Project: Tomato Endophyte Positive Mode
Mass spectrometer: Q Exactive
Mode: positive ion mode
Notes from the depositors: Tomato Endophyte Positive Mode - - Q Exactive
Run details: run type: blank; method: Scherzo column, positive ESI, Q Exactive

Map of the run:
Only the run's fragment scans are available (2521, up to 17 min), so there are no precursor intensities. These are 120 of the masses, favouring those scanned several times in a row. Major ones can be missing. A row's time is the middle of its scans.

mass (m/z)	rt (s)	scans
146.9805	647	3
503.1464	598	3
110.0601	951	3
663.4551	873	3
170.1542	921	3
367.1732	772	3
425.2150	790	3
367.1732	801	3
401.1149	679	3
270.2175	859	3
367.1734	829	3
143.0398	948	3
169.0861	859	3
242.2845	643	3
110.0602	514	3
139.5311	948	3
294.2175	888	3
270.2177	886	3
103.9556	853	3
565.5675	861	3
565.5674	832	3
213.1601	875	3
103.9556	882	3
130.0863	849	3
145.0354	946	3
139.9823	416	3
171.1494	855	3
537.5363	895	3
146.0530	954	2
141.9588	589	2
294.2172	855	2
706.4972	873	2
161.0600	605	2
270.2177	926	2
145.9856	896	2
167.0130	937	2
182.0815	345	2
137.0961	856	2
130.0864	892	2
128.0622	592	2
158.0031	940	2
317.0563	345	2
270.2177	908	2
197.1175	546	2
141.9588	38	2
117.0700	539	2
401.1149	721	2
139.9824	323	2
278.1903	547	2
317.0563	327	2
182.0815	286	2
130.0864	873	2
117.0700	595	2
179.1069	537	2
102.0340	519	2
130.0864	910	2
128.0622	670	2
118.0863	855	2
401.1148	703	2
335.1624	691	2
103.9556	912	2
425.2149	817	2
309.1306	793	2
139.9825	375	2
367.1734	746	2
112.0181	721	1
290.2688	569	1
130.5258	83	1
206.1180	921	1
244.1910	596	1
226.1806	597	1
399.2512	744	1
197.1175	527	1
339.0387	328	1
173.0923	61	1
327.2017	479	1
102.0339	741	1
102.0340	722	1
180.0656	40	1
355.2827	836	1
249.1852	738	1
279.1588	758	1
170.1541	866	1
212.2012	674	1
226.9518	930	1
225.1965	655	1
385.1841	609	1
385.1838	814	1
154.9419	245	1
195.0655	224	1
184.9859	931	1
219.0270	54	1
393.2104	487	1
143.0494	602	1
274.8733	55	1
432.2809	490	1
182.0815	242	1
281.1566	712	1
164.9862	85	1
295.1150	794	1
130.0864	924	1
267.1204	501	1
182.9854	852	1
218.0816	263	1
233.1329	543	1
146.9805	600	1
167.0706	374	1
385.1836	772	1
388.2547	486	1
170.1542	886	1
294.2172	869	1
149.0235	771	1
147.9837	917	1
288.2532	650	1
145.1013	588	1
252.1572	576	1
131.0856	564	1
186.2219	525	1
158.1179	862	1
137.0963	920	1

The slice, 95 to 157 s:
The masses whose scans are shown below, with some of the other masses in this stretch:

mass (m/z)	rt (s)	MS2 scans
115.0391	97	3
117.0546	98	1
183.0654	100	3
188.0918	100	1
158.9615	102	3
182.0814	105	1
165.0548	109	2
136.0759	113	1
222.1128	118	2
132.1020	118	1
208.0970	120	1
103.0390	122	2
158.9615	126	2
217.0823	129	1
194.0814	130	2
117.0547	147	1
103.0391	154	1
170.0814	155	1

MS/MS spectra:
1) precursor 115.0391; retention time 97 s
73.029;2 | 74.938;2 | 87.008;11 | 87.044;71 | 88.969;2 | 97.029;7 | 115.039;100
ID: Composition C5H7O3+; not identified further.
Peak assignments:
  87.008 C3H3O3+ (C2H4 lost)
  87.044 C4H7O2+ (CO lost)
  97.029 C5H5O2+ (H2O lost)
  115.039 C5H7O3+ (precursor)

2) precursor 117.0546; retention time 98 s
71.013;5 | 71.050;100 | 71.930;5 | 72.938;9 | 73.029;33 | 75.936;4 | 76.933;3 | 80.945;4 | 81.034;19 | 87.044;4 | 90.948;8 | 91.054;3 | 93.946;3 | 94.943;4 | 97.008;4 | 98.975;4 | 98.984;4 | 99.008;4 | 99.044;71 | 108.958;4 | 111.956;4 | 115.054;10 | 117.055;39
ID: C5H9O3+; most likely C5H8O3 as [M+H]+. No structure assigned.
Peak assignments:
  71.013 C3H3O2+ (C2H6O lost)
  71.050 C4H7O+ (CH2O2 lost)
  73.029 C3H5O2+ (C2H4O lost)
  81.034 C5H5O+ (2 H2O lost)
  99.044 C5H7O2+ (H2O lost)
  117.055 C5H9O3+ (precursor)

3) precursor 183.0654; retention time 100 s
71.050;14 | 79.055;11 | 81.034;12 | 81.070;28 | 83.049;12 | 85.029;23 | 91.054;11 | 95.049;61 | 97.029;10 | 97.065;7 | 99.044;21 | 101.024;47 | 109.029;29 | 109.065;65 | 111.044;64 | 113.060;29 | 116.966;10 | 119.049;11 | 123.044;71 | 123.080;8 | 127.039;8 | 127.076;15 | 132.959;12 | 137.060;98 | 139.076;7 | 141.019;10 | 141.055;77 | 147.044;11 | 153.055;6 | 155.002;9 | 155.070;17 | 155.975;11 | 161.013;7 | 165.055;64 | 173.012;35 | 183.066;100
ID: Composition C9H11O4+; not identified further.
Peak assignments:
  71.050 C4H7O+
  79.055 C6H7+
  81.034 C5H5O+
  81.070 C6H9+
  83.049 C5H7O+
  85.029 C4H5O2+ (C5H6O2 lost)
  91.054 C7H7+ (C2H4O4 lost)
  95.049 C6H7O+ (C3H4O3 lost)
  97.029 C5H5O2+ (C4H6O2 lost)
  97.065 C6H9O+ (C3H2O3 lost)
  99.044 C5H7O2+ (C4H4O2 lost)
  101.024 C4H5O3+ (C5H6O lost)
  109.029 C6H5O2+ (C3H6O2 lost)
  109.065 C7H9O+ (C2H2O3 lost)
  111.044 C6H7O2+ (C3H4O2 lost)
  113.060 C6H9O2+ (C3H2O2 lost)
  119.049 C8H7O+ (CH2O2 + H2O lost)
  123.044 C7H7O2+ (C2H4O2 lost)
  127.039 C6H7O3+ (C3H4O lost)
  127.076 C7H11O2+ (C2O2 lost)
  137.060 C8H9O2+ (CH2O2 lost)
  139.076 C8H11O2+ (CO2 lost)
  141.019 C6H5O4+ (C3H6 lost)
  141.055 C7H9O3+ (C2H2O lost)
  147.044 C9H7O2+ (2 H2O lost)
  153.055 C8H9O3+ (CH2O lost)
  155.070 C8H11O3+ (CO lost)
  165.055 C9H9O3+ (H2O lost)
  183.066 C9H11O4+ (precursor)

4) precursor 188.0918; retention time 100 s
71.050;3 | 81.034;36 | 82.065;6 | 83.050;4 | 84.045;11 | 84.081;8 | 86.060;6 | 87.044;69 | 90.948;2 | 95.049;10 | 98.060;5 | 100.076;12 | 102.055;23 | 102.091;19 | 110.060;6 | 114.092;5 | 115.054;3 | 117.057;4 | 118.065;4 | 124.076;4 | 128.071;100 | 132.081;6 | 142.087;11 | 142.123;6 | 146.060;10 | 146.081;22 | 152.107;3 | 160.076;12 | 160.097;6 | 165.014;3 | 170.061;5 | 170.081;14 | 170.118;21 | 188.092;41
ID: Composition C8H14NO4+; not identified further.
Peak assignments:
  81.034 C5H5O+
  82.065 C5H8N+
  84.045 C4H6NO+
  84.081 C5H10N+
  86.060 C4H8NO+
  87.044 C4H7O2+
  95.049 C6H7O+ (C2H7NO3 lost)
  98.060 C5H8NO+ (C3H6O3 lost)
  100.076 C5H10NO+ (C3H4O3 lost)
  102.055 C4H8NO2+ (C4H6O2 lost)
  102.091 C5H12NO+ (C3H2O3 lost)
  110.060 C6H8NO+ (C2H6O3 lost)
  114.092 C6H12NO+ (C2H2O3 lost)
  124.076 C7H10NO+ (CH2O2 + H2O lost)
  128.071 C6H10NO2+ (C2H4O2 lost)
  142.087 C7H12NO2+ (CH2O2 lost)
  146.081 C6H12NO3+ (C2H2O lost)
  160.097 C7H14NO3+ (CO lost)
  170.081 C8H12NO3+ (H2O lost)
  188.092 C8H14NO4+ (precursor)

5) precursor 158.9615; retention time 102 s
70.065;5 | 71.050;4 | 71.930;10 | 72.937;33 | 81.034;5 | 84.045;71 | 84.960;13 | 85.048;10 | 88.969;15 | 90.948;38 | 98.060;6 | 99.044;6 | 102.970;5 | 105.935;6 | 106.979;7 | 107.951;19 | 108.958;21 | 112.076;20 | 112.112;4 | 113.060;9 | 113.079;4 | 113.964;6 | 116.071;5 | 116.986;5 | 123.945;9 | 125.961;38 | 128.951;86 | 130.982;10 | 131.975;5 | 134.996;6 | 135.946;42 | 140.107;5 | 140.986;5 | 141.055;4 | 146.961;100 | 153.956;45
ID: Likely salt cluster ion.

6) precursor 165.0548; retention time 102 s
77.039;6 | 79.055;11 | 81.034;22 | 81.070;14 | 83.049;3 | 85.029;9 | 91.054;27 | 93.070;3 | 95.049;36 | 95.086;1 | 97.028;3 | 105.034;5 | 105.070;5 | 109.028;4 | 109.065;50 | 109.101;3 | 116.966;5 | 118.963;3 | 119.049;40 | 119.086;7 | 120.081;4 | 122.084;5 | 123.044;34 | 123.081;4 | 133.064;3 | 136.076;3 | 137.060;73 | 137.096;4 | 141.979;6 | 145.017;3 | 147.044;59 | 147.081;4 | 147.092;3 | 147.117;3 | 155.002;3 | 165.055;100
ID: Composition C9H9O3+; not identified further.
Peak assignments:
  77.039 C6H5+ (C3H4O3 lost)
  79.055 C6H7+ (C3H2O3 lost)
  81.034 C5H5O+ (C4H4O2 lost)
  81.070 C6H9+ (C3O3 lost)
  85.029 C4H5O2+ (C5H4O lost)
  91.054 C7H7+ (C2H2O3 lost)
  95.049 C6H7O+ (C3H2O2 lost)
  105.034 C7H5O+ (C2H4O2 lost)
  109.028 C6H5O2+ (C3H4O lost)
  109.065 C7H9O+ (C2O2 lost)
  119.049 C8H7O+ (CH2O2 lost)
  123.044 C7H7O2+ (C2H2O lost)
  137.060 C8H9O2+ (CO lost)
  147.044 C9H7O2+ (H2O lost)
  165.055 C9H9O3+ (precursor)

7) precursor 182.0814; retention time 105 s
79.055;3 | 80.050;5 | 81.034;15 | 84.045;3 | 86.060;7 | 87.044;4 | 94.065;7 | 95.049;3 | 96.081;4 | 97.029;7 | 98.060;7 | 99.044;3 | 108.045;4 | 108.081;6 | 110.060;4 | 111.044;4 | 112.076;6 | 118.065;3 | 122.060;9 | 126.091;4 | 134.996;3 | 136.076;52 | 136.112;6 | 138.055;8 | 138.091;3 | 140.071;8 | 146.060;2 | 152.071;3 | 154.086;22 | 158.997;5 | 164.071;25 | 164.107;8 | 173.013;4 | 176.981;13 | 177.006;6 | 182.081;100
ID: Composition C9H12NO3+; not identified further.
Peak assignments:
  79.055 C6H7+
  80.050 C5H6N+
  81.034 C5H5O+
  84.045 C4H6NO+ (C5H6O2 lost)
  86.060 C4H8NO+ (C5H4O2 lost)
  87.044 C4H7O2+ (C5H5NO lost)
  94.065 C6H8N+ (C3H4O3 lost)
  95.049 C6H7O+ (C3H5NO2 lost)
  96.081 C6H10N+ (C3H2O3 lost)
  97.029 C5H5O2+ (C4H7NO lost)
  98.060 C5H8NO+ (C4H4O2 lost)
  99.044 C5H7O2+ (C4H5NO lost)
  108.045 C6H6NO+ (C3H6O2 lost)
  108.081 C7H10N+ (C2H2O3 lost)
  110.060 C6H8NO+ (C3H4O2 lost)
  111.044 C6H7O2+ (C3H5NO lost)
  112.076 C6H10NO+ (C3H2O2 lost)
  118.065 C8H8N+ (CH2O2 + H2O lost)
  122.060 C7H8NO+ (C2H4O2 lost)
  126.091 C7H12NO+ (C2O2 lost)
  136.076 C8H10NO+ (CH2O2 lost)
  138.055 C7H8NO2+ (C2H4O lost)
  138.091 C8H12NO+ (CO2 lost)
  140.071 C7H10NO2+ (C2H2O lost)
  146.060 C9H8NO+ (2 H2O lost)
  152.071 C8H10NO2+ (CH2O lost)
  154.086 C8H12NO2+ (CO lost)
  164.071 C9H10NO2+ (H2O lost)
  182.081 C9H12NO3+ (precursor)

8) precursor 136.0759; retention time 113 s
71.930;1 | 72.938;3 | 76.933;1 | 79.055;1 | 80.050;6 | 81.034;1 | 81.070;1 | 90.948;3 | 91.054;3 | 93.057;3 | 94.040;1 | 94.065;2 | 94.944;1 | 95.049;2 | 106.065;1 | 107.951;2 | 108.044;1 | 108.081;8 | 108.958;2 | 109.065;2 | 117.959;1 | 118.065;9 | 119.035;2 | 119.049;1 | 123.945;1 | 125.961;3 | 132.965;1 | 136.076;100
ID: Composition C8H10NO+; not identified further.
Peak assignments:
  79.055 C6H7+ (C2H3NO lost)
  80.050 C5H6N+ (C3H4O lost)
  81.034 C5H5O+ (C3H5N lost)
  81.070 C6H9+ (C2HNO lost)
  91.054 C7H7+ (CH3NO lost)
  93.057 C6H7N+•
  94.065 C6H8N+ (C2H2O lost)
  95.049 C6H7O+ (C2H3N lost)
  106.065 C7H8N+ (CH2O lost)
  108.044 C6H6NO+ (C2H4 lost)
  108.081 C7H10N+ (CO lost)
  109.065 C7H9O+ (HCN lost)
  118.065 C8H8N+ (H2O lost)
  119.049 C8H7O+ (NH3 lost)
  136.076 C8H10NO+ (precursor)

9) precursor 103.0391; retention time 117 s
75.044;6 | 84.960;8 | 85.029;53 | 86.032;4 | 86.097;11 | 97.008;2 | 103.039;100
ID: Precursor loses H2O to 85.029, CO to 75.044. Low-mass fragments fit 85.029 C4H5O2+, 75.044 C3H7O2+.

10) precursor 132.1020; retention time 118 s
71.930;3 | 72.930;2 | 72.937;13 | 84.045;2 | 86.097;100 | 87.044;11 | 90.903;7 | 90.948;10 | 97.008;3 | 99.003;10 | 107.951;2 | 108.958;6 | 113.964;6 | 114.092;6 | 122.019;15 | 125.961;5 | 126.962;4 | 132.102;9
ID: C6H14NO2+; most likely C6H13NO2 as [M+H]+. No structure assigned. Likely class: Carboxylic acids and derivatives.
Chance of each structure for C6H13NO2 [M+H]+:
  21% Leucine, CC(C)CC(N)C(=O)O
  12% Isoleucine, CCC(C)C(N)C(=O)O
  5% Norleucine, CCCCC(N)C(=O)O
  62% something else
Peak assignments:
  86.097 C5H12N+ (CH2O2 lost)
  87.044 C4H7O2+ (C2H7N lost)
  114.092 C6H12NO+ (H2O lost)
  132.102 C6H14NO2+ (precursor)

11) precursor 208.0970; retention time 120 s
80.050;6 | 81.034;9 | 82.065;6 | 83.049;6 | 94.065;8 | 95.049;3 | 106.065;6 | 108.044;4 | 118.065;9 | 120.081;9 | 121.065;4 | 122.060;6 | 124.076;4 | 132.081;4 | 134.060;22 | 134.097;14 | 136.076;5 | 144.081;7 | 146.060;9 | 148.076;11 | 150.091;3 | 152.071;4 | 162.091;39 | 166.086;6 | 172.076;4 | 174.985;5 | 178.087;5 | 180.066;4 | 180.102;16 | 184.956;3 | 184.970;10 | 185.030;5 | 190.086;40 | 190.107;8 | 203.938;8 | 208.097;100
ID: Composition C11H14NO3+; not identified further.
Peak assignments:
  80.050 C5H6N+
  81.034 C5H5O+
  82.065 C5H8N+
  83.049 C5H7O+
  94.065 C6H8N+
  95.049 C6H7O+
  106.065 C7H8N+
  108.044 C6H6NO+
  118.065 C8H8N+ (C3H6O3 lost)
  120.081 C8H10N+ (C3H4O3 lost)
  121.065 C8H9O+ (C3H5NO2 lost)
  122.060 C7H8NO+ (C4H6O2 lost)
  124.076 C7H10NO+ (C4H4O2 lost)
  132.081 C9H10N+ (C2H4O3 lost)
  134.060 C8H8NO+ (C3H6O2 lost)
  134.097 C9H12N+ (C2H2O3 lost)
  136.076 C8H10NO+ (C3H4O2 lost)
  144.081 C10H10N+ (CH2O2 + H2O lost)
  146.060 C9H8NO+ (C2H6O2 lost)
  148.076 C9H10NO+ (C2H4O2 lost)
  150.091 C9H12NO+ (C2H2O2 lost)
  152.071 C8H10NO2+ (C3H4O lost)
  162.091 C10H12NO+ (CH2O2 lost)
  166.086 C9H12NO2+ (C2H2O lost)
  172.076 C11H10NO+ (2 H2O lost)
  178.087 C10H12NO2+ (CH2O lost)
  180.066 C9H10NO3+ (C2H4 lost)
  180.102 C10H14NO2+ (CO lost)
  190.086 C11H12NO2+ (H2O lost)
  208.097 C11H14NO3+ (precursor)

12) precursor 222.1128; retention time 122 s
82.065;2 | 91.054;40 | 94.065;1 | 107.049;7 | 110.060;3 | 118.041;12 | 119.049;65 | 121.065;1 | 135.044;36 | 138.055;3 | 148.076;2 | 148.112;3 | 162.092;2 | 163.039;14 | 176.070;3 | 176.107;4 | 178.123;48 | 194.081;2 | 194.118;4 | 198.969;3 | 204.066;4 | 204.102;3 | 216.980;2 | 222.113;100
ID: Composition C12H16NO3+; not identified further.
Peak assignments:
  91.054 C7H7+
  107.049 C7H7O+
  110.060 C6H8NO+
  118.041 C8H6O+•
  119.049 C8H7O+
  135.044 C8H7O2+ (C4H9NO lost)
  138.055 C7H8NO2+ (C5H8O lost)
  148.112 C10H14N+ (C2H2O3 lost)
  163.039 C9H7O3+ (C3H9N lost)
  176.107 C11H14NO+ (CH2O2 lost)
  178.123 C11H16NO+ (CO2 lost)
  194.118 C11H16NO2+ (CO lost)
  204.102 C12H14NO2+ (H2O lost)
  222.113 C12H16NO3+ (precursor)

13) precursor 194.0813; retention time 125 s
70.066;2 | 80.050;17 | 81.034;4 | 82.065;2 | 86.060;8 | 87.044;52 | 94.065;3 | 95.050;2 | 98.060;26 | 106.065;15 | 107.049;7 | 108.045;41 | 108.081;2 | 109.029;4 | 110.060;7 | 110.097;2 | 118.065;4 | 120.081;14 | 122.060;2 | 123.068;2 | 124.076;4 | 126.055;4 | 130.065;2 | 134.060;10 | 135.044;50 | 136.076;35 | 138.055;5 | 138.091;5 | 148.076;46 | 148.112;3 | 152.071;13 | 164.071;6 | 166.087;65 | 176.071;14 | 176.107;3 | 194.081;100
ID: Composition C10H12NO3+; not identified further.
Peak assignments:
  80.050 C5H6N+
  81.034 C5H5O+
  86.060 C4H8NO+
  87.044 C4H7O2+
  94.065 C6H8N+
  98.060 C5H8NO+ (C5H4O2 lost)
  106.065 C7H8N+ (C3H4O3 lost)
  107.049 C7H7O+ (C3H5NO2 lost)
  108.045 C6H6NO+ (C4H6O2 lost)
  109.029 C6H5O2+ (C4H7NO lost)
  110.060 C6H8NO+ (C4H4O2 lost)
  118.065 C8H8N+ (C2H4O3 lost)
  120.081 C8H10N+ (C2H2O3 lost)
  124.076 C7H10NO+ (C3H2O2 lost)
  126.055 C6H8NO2+ (C4H4O lost)
  134.060 C8H8NO+ (C2H4O2 lost)
  135.044 C8H7O2+ (C2H5NO lost)
  136.076 C8H10NO+ (C2H2O2 lost)
  138.055 C7H8NO2+ (C3H4O lost)
  138.091 C8H12NO+ (C2O2 lost)
  148.076 C9H10NO+ (CH2O2 lost)
  152.071 C8H10NO2+ (C2H2O lost)
  164.071 C9H10NO2+ (CH2O lost)
  166.087 C9H12NO2+ (CO lost)
  176.071 C10H10NO2+ (H2O lost)
  194.081 C10H12NO3+ (precursor)

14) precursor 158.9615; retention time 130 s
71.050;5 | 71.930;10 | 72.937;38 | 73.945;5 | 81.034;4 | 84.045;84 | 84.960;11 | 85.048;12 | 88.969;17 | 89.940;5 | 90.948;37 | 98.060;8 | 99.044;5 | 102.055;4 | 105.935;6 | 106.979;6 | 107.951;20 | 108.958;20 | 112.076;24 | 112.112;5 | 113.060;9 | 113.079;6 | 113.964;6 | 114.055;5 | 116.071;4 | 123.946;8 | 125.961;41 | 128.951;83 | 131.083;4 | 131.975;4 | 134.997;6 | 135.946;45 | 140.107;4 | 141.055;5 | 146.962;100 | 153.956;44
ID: Likely salt cluster ion.

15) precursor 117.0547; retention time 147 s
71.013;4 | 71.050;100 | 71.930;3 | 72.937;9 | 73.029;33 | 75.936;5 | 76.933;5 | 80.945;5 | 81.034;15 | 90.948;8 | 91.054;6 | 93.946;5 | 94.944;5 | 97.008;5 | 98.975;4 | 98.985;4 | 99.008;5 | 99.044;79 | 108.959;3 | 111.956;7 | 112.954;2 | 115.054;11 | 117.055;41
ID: C5H9O3+; most likely C5H8O3 as [M+H]+. No structure assigned.
Peak assignments:
  71.013 C3H3O2+ (C2H6O lost)
  71.050 C4H7O+ (CH2O2 lost)
  73.029 C3H5O2+ (C2H4O lost)
  81.034 C5H5O+ (2 H2O lost)
  99.044 C5H7O2+ (H2O lost)
  117.055 C5H9O3+ (precursor)

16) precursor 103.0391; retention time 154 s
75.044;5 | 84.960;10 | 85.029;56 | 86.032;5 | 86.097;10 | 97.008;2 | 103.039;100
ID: Precursor loses H2O to 85.029. Low-mass fragments fit 85.029 C4H5O2+, 75.044 C3H7O2+.

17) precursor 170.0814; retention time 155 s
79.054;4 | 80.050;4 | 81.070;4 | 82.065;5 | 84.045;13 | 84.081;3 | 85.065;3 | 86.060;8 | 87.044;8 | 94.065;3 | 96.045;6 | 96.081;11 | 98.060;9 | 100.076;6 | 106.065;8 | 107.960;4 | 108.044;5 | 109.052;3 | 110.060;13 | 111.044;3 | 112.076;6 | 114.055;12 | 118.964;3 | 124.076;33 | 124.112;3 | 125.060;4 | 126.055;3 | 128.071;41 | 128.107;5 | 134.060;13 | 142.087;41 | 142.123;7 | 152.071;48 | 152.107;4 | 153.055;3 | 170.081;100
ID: Composition C8H12NO3+; not identified further.
Peak assignments:
  79.054 C6H7+ (C2H5NO3 lost)
  80.050 C5H6N+ (C3H6O3 lost)
  81.070 C6H9+ (C2H3NO3 lost)
  82.065 C5H8N+ (C3H4O3 lost)
  84.045 C4H6NO+ (C4H6O2 lost)
  84.081 C5H10N+ (C3H2O3 lost)
  85.065 C5H9O+ (C3H3NO2 lost)
  86.060 C4H8NO+ (C4H4O2 lost)
  87.044 C4H7O2+ (C4H5NO lost)
  94.065 C6H8N+ (C2H4O3 lost)
  96.045 C5H6NO+ (C3H6O2 lost)
  96.081 C6H10N+ (C2H2O3 lost)
  98.060 C5H8NO+ (C3H4O2 lost)
  100.076 C5H10NO+ (C3H2O2 lost)
  106.065 C7H8N+ (CH2O2 + H2O lost)
  108.044 C6H6NO+ (C2H6O2 lost)
  110.060 C6H8NO+ (C2H4O2 lost)
  111.044 C6H7O2+ (C2H5NO lost)
  112.076 C6H10NO+ (C2H2O2 lost)
  114.055 C5H8NO2+ (C3H4O lost)
  124.076 C7H10NO+ (CH2O2 lost)
  125.060 C7H9O2+ (CH3NO lost)
  126.055 C6H8NO2+ (C2H4O lost)
  128.071 C6H10NO2+ (C2H2O lost)
  134.060 C8H8NO+ (2 H2O lost)
  142.087 C7H12NO2+ (CO lost)
  152.071 C8H10NO2+ (H2O lost)
  153.055 C8H9O3+ (NH3 lost)
  170.081 C8H12NO3+ (precursor)

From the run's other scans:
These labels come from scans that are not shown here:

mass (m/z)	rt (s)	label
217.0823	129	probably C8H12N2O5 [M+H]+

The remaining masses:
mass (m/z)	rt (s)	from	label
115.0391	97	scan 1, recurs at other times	C5H7O3+ (perhaps background, or a peak's tail)
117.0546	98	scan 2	probably C5H8O3 [M+H]+
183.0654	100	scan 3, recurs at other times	C9H11O4+ (perhaps background, or a peak's tail)
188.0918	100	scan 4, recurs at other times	C8H14NO4+ (perhaps background, or a peak's tail)
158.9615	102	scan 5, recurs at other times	probably a salt cluster ion (perhaps background, or a peak's tail)
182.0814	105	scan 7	C9H12NO3+
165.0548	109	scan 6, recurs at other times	C9H9O3+ (perhaps background, or a peak's tail)
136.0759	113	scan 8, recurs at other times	C8H10NO+ (perhaps background, or a peak's tail)
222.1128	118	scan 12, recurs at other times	C12H16NO3+ (perhaps background, or a peak's tail)
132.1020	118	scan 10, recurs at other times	probably C6H13NO2 [M+H]+ (perhaps background, or a peak's tail)
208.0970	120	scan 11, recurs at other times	C11H14NO3+ (perhaps background, or a peak's tail)
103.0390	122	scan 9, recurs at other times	unlabelled (perhaps background, or a peak's tail)
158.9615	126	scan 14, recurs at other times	probably a salt cluster ion (perhaps background, or a peak's tail)
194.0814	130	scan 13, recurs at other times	C10H12NO3+ (perhaps background, or a peak's tail)
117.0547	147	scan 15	probably C5H8O3 [M+H]+
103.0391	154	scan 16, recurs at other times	unlabelled (perhaps background, or a peak's tail)
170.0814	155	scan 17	C8H12NO3+